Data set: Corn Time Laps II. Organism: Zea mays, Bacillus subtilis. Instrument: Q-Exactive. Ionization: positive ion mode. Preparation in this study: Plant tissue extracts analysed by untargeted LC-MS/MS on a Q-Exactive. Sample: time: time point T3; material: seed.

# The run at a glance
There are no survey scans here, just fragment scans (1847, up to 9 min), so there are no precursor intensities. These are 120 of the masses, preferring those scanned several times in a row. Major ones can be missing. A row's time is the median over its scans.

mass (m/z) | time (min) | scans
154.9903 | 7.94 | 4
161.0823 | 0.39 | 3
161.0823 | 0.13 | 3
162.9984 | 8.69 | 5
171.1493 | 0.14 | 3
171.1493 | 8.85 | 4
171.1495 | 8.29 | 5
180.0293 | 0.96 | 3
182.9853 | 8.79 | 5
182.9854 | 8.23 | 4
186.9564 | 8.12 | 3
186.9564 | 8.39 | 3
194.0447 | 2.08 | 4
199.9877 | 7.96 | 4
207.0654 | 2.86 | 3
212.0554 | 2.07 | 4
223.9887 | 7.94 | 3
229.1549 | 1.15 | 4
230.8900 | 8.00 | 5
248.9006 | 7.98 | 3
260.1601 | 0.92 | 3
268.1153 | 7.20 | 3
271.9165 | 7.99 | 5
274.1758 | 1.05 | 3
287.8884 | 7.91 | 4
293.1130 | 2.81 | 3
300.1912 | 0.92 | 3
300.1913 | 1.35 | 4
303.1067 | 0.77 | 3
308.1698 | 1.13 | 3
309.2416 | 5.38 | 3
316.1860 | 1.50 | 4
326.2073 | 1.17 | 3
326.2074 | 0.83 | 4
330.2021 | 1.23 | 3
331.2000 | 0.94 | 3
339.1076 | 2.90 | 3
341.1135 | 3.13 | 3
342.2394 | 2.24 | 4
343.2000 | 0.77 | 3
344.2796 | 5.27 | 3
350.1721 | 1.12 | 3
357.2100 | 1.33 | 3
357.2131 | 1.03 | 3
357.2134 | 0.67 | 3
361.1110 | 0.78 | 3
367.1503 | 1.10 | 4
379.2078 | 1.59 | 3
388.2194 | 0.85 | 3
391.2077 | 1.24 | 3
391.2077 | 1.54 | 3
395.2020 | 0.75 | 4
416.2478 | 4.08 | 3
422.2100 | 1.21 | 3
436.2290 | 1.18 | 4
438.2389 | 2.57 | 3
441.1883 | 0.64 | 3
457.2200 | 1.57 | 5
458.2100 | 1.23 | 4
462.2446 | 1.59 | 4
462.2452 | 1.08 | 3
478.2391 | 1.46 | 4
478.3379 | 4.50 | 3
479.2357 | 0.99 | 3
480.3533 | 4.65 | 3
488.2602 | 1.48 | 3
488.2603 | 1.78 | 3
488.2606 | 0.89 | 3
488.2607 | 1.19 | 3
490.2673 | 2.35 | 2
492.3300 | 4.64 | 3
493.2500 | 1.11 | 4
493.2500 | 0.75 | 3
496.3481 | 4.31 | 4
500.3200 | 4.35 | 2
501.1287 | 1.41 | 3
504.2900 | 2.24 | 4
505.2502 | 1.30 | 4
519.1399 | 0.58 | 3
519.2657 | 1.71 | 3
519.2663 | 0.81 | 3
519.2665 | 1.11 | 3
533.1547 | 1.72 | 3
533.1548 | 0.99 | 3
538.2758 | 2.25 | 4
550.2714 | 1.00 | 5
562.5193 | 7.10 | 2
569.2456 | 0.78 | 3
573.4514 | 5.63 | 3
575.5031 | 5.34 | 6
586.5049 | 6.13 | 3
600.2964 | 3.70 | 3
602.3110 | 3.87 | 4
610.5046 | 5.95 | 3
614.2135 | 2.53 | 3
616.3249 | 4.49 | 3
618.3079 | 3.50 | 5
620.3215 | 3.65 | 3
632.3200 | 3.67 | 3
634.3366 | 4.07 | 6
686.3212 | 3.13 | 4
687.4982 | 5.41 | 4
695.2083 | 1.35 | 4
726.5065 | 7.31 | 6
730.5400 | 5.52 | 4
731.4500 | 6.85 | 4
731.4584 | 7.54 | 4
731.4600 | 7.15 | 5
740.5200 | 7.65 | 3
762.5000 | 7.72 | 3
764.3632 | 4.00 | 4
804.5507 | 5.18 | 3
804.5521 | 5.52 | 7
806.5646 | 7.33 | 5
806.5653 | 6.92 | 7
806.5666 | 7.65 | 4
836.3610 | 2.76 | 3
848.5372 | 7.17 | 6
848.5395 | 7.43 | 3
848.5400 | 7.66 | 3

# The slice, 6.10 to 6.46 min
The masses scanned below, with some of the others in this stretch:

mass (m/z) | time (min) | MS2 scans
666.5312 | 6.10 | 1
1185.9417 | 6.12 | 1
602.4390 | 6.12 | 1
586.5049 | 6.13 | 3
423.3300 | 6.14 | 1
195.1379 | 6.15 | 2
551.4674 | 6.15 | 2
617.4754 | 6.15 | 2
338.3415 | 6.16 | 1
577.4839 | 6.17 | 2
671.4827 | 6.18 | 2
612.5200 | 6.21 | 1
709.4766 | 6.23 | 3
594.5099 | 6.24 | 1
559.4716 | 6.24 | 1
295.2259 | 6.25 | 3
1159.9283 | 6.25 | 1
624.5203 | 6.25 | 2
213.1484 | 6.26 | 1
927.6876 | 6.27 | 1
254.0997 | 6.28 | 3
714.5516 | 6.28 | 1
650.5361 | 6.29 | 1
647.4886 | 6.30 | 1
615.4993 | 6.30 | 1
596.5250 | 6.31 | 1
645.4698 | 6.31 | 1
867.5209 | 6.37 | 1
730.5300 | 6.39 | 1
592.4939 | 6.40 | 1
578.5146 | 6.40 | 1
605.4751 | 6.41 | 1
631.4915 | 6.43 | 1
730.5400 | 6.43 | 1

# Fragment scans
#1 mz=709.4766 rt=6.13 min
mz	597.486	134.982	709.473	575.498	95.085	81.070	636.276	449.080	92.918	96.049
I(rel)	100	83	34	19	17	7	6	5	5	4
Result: Likely formula C38H71O8P ([M+Na]+, ion C38H71NaO8P+). Estimated probability 0.97. Class: Glycerophospholipids.
Peak assignments:
81.070 C6H9+
95.085 C7H11+
134.982 CH5NaO4P+
575.498 C35H68NaO4+
709.473 C38H71NaO8P+ (precursor)

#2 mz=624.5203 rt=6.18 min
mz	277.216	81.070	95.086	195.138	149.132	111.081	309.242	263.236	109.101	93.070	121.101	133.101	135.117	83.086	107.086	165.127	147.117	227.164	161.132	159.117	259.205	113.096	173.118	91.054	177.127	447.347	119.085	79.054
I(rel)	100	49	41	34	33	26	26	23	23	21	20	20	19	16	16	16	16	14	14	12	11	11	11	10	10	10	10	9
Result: Likely formula C37H66O6 ([M+NH4]+, ion C37H70NO6+). Estimated probability 0.81.
Peak assignments:
79.054 C6H7+
81.070 C6H9+
83.086 C6H11+
91.054 C7H7+
93.070 C7H9+
95.086 C7H11+
107.086 C8H11+
109.101 C8H13+
111.081 C7H11O+
113.096 C7H13O+
119.085 C9H11+
121.101 C9H13+
133.101 C10H13+
135.117 C10H15+
147.117 C11H15+
149.132 C11H17+
159.117 C12H15+
161.132 C12H17+
165.127 C11H17O+
173.118 C9H17O3+
177.127 C12H17O+
195.138 C12H19O2+
227.164 C13H23O3+
259.205 C18H27O+
263.236 C18H31O+
277.216 C18H29O2+
309.242 C19H33O3+

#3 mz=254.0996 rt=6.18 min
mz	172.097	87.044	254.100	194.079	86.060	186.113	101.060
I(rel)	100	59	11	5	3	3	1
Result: [M+Na]+ of C10H17NO5; best candidate, uncertain: 2-[acetyl(2-acetyloxyethyl)amino]ethyl acetate, CC(=O)OCCN(CCOC(C)=O)C(C)=O. Estimated probability 0.65.
Possible structures for C10H17NO5 [M+Na]+ (probability):
2-[acetyl(2-acetyloxyethyl)amino]ethyl acetate, CC(=O)OCCN(CCOC(C)=O)C(C)=O 0.65
something else 0.35
Peak assignments:
87.044 C4H7O2+
172.097 C8H14NO3+
194.079 C8H13NNaO3+
254.100 C10H17NNaO5+ (precursor)

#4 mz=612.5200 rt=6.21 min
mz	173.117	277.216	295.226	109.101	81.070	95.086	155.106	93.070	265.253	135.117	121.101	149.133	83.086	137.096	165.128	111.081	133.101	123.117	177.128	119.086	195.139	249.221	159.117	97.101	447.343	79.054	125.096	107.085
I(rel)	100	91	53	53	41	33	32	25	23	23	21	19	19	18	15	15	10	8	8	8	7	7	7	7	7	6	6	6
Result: Tentative composition C36H70NO6+. Estimated probability 0.65.
Peak assignments:
79.054 C6H7+
81.070 C6H9+
83.086 C6H11+
93.070 C7H9+
95.086 C7H11+
97.101 C7H13+
107.085 C8H11+
109.101 C8H13+
111.081 C7H11O+
119.086 C9H11+
121.101 C9H13+
123.117 C9H15+
125.096 C8H13O+
133.101 C10H13+
135.117 C10H15+
137.096 C9H13O+
149.133 C11H17+
155.106 C9H15O2+
159.117 C12H15+
165.128 C11H17O+
173.117 C9H17O3+
177.128 C12H17O+
195.139 C12H19O2+
249.221 C17H29O+
265.253 C18H33O+
277.216 C18H29O2+
295.226 C18H31O3+

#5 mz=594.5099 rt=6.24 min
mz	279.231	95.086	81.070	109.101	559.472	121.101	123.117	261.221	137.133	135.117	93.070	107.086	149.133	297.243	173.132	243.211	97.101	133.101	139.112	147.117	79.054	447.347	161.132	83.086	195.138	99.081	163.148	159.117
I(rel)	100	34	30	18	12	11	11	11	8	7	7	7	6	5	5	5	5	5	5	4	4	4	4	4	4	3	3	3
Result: Tentative composition C36H68NO5+. Estimated probability 0.51.
Peak assignments:
79.054 C6H7+
81.070 C6H9+
93.070 C7H9+
95.086 C7H11+
97.101 C7H13+
107.086 C8H11+
109.101 C8H13+
121.101 C9H13+
123.117 C9H15+
133.101 C10H13+
135.117 C10H15+
137.133 C10H17+
139.112 C9H15O+
147.117 C11H15+
149.133 C11H17+
173.132 C13H17+
243.211 C18H27+
261.221 C18H29O+
279.231 C18H31O2+
297.243 C18H33O3+
559.472 C36H63O4+

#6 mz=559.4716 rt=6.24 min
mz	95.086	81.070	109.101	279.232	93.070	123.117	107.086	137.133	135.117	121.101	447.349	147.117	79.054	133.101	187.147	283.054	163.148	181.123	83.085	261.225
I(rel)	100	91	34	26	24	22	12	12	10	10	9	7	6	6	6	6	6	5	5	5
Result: Ion formula C36H63O4+; adduct and structure open. Estimated probability 0.98. Class: Fatty Acyls.
Peak assignments:
79.054 C6H7+
81.070 C6H9+
83.085 C6H11+
93.070 C7H9+
95.086 C7H11+
107.086 C8H11+
109.101 C8H13+
121.101 C9H13+
123.117 C9H15+
133.101 C10H13+
135.117 C10H15+
137.133 C10H17+
147.117 C11H15+
163.148 C12H19+
181.123 C11H17O2+
187.147 C14H19+
279.232 C18H31O2+
447.349 C28H47O4+

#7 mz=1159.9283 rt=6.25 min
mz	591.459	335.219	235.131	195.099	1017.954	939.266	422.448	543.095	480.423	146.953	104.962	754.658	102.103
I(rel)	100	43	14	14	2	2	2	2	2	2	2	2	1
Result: Tentative composition C68H128NaO12+. Some main peaks are unassigned, so the spectrum may be mixed.

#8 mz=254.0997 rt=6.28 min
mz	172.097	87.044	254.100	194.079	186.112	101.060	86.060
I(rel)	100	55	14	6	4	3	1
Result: [M+Na]+ of C10H17NO5; best candidate, uncertain: 2-[acetyl(2-acetyloxyethyl)amino]ethyl acetate, CC(=O)OCCN(CCOC(C)=O)C(C)=O. Estimated probability 0.65. Class: Carboxylic acids and derivatives.
Possible structures for C10H17NO5 [M+Na]+ (probability):
2-[acetyl(2-acetyloxyethyl)amino]ethyl acetate, CC(=O)OCCN(CCOC(C)=O)C(C)=O 0.65
something else 0.35
Peak assignments:
87.044 C4H7O2+
172.097 C8H14NO3+
186.112 C9H16NO3+
194.079 C8H13NNaO3+
254.100 C10H17NNaO5+ (precursor)

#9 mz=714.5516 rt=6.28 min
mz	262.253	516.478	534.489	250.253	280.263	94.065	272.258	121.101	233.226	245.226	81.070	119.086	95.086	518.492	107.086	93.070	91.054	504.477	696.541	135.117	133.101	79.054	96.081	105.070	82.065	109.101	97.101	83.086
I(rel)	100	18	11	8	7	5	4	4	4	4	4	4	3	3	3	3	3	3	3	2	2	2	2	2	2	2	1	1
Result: Tentatively the lipid HexCer 34:2;O3 (C40H75NO9, [M+H]+). Estimated probability 0.63.
Peak assignments:
94.065 C6H8N+
121.101 C9H13+
250.253 C17H32N+
262.253 C18H32N+
272.258 C16H34NO2+
280.263 C18H34NO+
516.478 C34H62NO2+
534.489 C34H64NO3+

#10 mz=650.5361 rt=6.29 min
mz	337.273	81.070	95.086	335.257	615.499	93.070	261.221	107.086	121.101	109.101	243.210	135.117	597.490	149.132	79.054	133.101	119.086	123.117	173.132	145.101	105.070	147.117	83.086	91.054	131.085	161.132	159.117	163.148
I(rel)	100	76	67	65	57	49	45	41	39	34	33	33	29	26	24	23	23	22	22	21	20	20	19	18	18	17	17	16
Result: Tentative composition C39H72NO6+.
Peak assignments:
79.054 C6H7+
81.070 C6H9+
83.086 C6H11+
91.054 C7H7+
93.070 C7H9+
95.086 C7H11+
105.070 C8H9+
107.086 C8H11+
109.101 C8H13+
119.086 C9H11+
121.101 C9H13+
123.117 C9H15+
131.085 C10H11+
133.101 C10H13+
135.117 C10H15+
145.101 C11H13+
147.117 C11H15+
149.132 C11H17+
159.117 C12H15+
161.132 C12H17+
163.148 C12H19+
173.132 C13H17+
243.210 C18H27+
261.221 C18H29O+
335.257 C21H35O3+
337.273 C21H37O3+
597.490 C39H65O4+
615.499 C39H67O5+

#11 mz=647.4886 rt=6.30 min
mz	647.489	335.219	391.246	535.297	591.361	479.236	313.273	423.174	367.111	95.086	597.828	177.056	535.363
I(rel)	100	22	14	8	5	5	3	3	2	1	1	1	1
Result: Tentative composition C37H68NaO7+. A better scan would help confirm this. Estimated probability 0.77.
Peak assignments:
313.273 C19H37O3+
335.219 C18H32NaO4+
391.246 C21H36NaO5+
647.489 C37H68NaO7+ (precursor)

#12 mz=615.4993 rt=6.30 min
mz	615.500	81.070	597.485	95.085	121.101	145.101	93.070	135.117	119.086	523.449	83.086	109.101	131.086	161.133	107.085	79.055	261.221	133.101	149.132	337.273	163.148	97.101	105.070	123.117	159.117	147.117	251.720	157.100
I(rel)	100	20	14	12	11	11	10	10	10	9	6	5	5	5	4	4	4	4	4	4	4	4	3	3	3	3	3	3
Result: Ion formula C39H67O5+; adduct and structure open. Estimated probability 0.99.
Peak assignments:
79.055 C6H7+
81.070 C6H9+
83.086 C6H11+
93.070 C7H9+
95.085 C7H11+
97.101 C7H13+
105.070 C8H9+
107.085 C8H11+
109.101 C8H13+
119.086 C9H11+
121.101 C9H13+
123.117 C9H15+
131.086 C10H11+
133.101 C10H13+
135.117 C10H15+
145.101 C11H13+
147.117 C11H15+
149.132 C11H17+
159.117 C12H15+
161.133 C12H17+
163.148 C12H19+
261.221 C18H29O+
337.273 C21H37O3+
523.449 C36H59O2+
597.485 C39H65O4+
615.500 C39H67O5+ (precursor)

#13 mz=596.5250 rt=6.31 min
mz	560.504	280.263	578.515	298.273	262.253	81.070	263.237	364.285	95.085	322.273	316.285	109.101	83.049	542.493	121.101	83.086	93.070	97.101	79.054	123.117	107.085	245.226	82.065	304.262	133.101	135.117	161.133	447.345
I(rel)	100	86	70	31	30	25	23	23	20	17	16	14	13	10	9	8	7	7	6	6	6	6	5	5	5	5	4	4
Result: Tentatively the lipid Cer 36:2;O4 (C36H69NO5, [M+H]+). Estimated probability 0.61.
Peak assignments:
79.054 C6H7+
81.070 C6H9+
82.065 C5H8N+
83.049 C5H7O+
83.086 C6H11+
93.070 C7H9+
95.085 C7H11+
97.101 C7H13+
107.085 C8H11+
109.101 C8H13+
121.101 C9H13+
123.117 C9H15+
133.101 C10H13+
135.117 C10H15+
161.133 C12H17+
245.226 C18H29+
262.253 C18H32N+
263.237 C18H31O+
280.263 C18H34NO+
298.273 C18H36NO2+
316.285 C18H38NO3+
322.273 C20H36NO2+
542.493 C36H64NO2+
560.504 C36H66NO3+
578.515 C36H68NO4+

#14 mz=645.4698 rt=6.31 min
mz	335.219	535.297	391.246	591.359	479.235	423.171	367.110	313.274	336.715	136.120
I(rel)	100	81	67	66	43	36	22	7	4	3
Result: Tentative composition C39H65O7+. A better scan would help confirm this. Some main peaks are unassigned, so the spectrum may be mixed.

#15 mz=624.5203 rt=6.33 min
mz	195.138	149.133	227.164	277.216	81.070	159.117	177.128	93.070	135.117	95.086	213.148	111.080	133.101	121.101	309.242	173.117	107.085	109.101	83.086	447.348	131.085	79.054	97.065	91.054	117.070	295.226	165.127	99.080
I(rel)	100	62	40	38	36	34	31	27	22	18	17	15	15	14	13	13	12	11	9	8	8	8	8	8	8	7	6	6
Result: Likely formula C37H66O6 ([M+NH4]+, ion C37H70NO6+). Estimated probability 0.80.
Peak assignments:
79.054 C6H7+
81.070 C6H9+
83.086 C6H11+
91.054 C7H7+
93.070 C7H9+
95.086 C7H11+
97.065 C6H9O+
99.080 C6H11O+
107.085 C8H11+
109.101 C8H13+
111.080 C7H11O+
117.070 C9H9+
121.101 C9H13+
131.085 C10H11+
133.101 C10H13+
135.117 C10H15+
149.133 C11H17+
159.117 C12H15+
165.127 C11H17O+
173.117 C9H17O3+
177.128 C12H17O+
195.138 C12H19O2+
213.148 C12H21O3+
227.164 C13H23O3+
277.216 C18H29O2+
295.226 C18H31O3+
309.242 C19H33O3+

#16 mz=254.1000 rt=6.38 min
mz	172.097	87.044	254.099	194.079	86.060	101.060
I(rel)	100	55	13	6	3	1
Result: [M+Na]+ of C10H17NO5; best candidate, uncertain: 2-[acetyl(2-acetyloxyethyl)amino]ethyl acetate, CC(=O)OCCN(CCOC(C)=O)C(C)=O. Estimated probability 0.65. Class: Carboxylic acids and derivatives.
Possible structures for C10H17NO5 [M+Na]+ (probability):
2-[acetyl(2-acetyloxyethyl)amino]ethyl acetate, CC(=O)OCCN(CCOC(C)=O)C(C)=O 0.65
something else 0.35
Peak assignments:
87.044 C4H7O2+
172.097 C8H14NO3+
194.079 C8H13NNaO3+
254.099 C10H17NNaO5+ (precursor)

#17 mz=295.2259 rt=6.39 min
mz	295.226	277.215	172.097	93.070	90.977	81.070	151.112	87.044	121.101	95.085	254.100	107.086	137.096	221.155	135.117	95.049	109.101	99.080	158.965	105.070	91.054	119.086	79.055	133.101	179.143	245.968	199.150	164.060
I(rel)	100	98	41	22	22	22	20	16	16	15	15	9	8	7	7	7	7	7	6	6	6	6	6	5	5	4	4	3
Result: Likely formula C18H30O3 ([M+H]+, ion C18H31O3+). Estimated probability 0.84.
Peak assignments:
79.055 C6H7+
81.070 C6H9+
87.044 C4H7O2+
91.054 C7H7+
93.070 C7H9+
95.049 C6H7O+
95.085 C7H11+
99.080 C6H11O+
105.070 C8H9+
107.086 C8H11+
109.101 C8H13+
119.086 C9H11+
121.101 C9H13+
133.101 C10H13+
135.117 C10H15+
137.096 C9H13O+
151.112 C10H15O+
179.143 C12H19O+
221.155 C14H21O2+
277.215 C18H29O2+
295.226 C18H31O3+ (precursor)

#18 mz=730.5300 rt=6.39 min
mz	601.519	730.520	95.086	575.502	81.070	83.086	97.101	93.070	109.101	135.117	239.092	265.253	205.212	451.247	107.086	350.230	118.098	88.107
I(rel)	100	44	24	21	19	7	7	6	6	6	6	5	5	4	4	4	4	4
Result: Fragments with one fitting formula: 135.117 C10H15+, 109.101 C8H13+, 97.101 C7H13+, 95.086 C7H11+, 93.070 C7H9+, 83.086 C6H11+, 81.070 C6H9+.

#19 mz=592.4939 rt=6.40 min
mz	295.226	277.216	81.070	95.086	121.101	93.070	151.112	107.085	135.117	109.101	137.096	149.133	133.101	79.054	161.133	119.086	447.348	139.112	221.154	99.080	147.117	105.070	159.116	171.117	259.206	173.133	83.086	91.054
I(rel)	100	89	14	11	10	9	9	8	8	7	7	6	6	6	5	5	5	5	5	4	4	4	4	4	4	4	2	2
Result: Likely formula C36H62O5 ([M+NH4]+, ion C36H66NO5+). Estimated probability 0.85.
Peak assignments:
79.054 C6H7+
81.070 C6H9+
93.070 C7H9+
95.086 C7H11+
99.080 C6H11O+
107.085 C8H11+
109.101 C8H13+
119.086 C9H11+
121.101 C9H13+
133.101 C10H13+
135.117 C10H15+
137.096 C9H13O+
139.112 C9H15O+
147.117 C11H15+
149.133 C11H17+
151.112 C10H15O+
161.133 C12H17+
221.154 C14H21O2+
277.216 C18H29O2+
295.226 C18H31O3+
447.348 C28H47O4+

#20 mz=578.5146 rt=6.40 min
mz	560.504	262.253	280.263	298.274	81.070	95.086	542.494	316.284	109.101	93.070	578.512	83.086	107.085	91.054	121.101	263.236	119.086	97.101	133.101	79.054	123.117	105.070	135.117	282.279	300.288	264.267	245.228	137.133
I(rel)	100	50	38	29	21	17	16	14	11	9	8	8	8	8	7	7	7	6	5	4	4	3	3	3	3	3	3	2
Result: Likely formula C36H67NO4 ([M+H]+, ion C36H68NO4+). Estimated probability 0.98.
Peak assignments:
81.070 C6H9+
83.086 C6H11+
91.054 C7H7+
93.070 C7H9+
95.086 C7H11+
97.101 C7H13+
107.085 C8H11+
109.101 C8H13+
119.086 C9H11+
121.101 C9H13+
133.101 C10H13+
262.253 C18H32N+
263.236 C18H31O+
280.263 C18H34NO+
298.274 C18H36NO2+
316.284 C18H38NO3+
542.494 C36H64NO2+
560.504 C36H66NO3+
578.512 C36H68NO4+ (precursor)

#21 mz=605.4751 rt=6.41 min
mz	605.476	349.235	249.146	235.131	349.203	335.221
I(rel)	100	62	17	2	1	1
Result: Tentative composition C35H66NaO6+.
Peak assignments:
249.146 C13H22NaO3+
349.235 C19H34NaO4+
605.476 C35H66NaO6+ (precursor)

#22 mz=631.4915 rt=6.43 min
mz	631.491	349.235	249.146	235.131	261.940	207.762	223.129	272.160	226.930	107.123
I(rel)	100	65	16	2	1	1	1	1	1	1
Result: Tentative composition C37H68NaO6+. Estimated probability 0.81.
Peak assignments:
249.146 C13H22NaO3+
349.235 C19H34NaO4+
631.491 C37H68NaO6+ (precursor)

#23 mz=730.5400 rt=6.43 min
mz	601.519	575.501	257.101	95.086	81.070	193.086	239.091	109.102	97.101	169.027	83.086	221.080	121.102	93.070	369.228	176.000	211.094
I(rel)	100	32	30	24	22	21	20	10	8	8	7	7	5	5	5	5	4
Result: Tentative composition C40H77NO8P+. A better scan would help confirm this. Estimated probability 0.68.
Peak assignments:
81.070 C6H9+
83.086 C6H11+
93.070 C7H9+
95.086 C7H11+
97.101 C7H13+
109.102 C8H13+
121.102 C9H13+
169.027 C4H10O5P+
193.086 C11H13O3+
221.080 C12H13O4+
239.091 C12H15O5+
575.501 C37H67O4+
601.519 C39H69O4+

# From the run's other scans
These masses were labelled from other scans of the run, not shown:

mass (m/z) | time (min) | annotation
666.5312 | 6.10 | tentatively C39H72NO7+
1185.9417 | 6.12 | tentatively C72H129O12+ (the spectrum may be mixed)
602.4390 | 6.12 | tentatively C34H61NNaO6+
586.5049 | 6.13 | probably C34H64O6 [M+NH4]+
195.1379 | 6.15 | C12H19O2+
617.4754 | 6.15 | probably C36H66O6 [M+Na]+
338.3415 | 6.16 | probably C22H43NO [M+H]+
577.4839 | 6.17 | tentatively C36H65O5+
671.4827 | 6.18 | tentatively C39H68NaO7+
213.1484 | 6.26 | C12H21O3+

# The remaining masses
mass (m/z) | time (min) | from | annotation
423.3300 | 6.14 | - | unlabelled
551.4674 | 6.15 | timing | probably [M+H-H2O]+ of the molecule that gives 586.5049 (C34H64O6)
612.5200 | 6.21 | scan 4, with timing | probably [M+NH4]+ of the molecule that gives 617.4754 (C36H66O6)
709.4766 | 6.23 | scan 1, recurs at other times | probably C38H71O8P [M+Na]+ (perhaps background, or a peak's tail)
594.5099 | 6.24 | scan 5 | tentatively C36H68NO5+
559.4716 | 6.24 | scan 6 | C36H63O4+
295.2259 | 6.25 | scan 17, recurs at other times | probably C18H30O3 [M+H]+ (perhaps background, or a peak's tail)
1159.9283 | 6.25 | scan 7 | tentatively C68H128NaO12+ (the spectrum may be mixed)
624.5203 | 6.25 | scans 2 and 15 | probably C37H66O6 [M+NH4]+
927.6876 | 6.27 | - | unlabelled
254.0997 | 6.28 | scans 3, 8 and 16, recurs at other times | tentatively 2-[acetyl(2-acetyloxyethyl)amino]ethyl acetate, C10H17NO5 [M+Na]+, usually a lab contaminant (perhaps background, or a peak's tail)
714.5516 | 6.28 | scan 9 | tentatively HexCer 34:2;O3, C40H75NO9 [M+H]+
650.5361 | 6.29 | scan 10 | tentatively C39H72NO6+
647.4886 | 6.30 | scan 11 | tentatively C37H68NaO7+
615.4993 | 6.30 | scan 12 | C39H67O5+
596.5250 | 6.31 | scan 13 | tentatively Cer 36:2;O4, C36H69NO5 [M+H]+
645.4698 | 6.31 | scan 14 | tentatively C39H65O7+ (the spectrum may be mixed)
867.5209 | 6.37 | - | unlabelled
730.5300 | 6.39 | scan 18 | unlabelled
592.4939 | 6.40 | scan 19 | probably C36H62O5 [M+NH4]+
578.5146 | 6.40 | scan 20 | probably C36H67NO4 [M+H]+
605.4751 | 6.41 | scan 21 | tentatively C35H66NaO6+
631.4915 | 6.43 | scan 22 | tentatively C37H68NaO6+
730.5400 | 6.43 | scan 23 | tentatively C40H77NO8P+

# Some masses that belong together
- At 6.13 min, 2 masses probably come from one molecule, C34H64O6: 586.5049 [M+NH4]+ and 551.4674 [M+H-H2O]+.
- At 6.15 min, 2 masses probably come from one molecule, C36H66O6: 617.4754 [M+Na]+ and 612.5200 [M+NH4]+.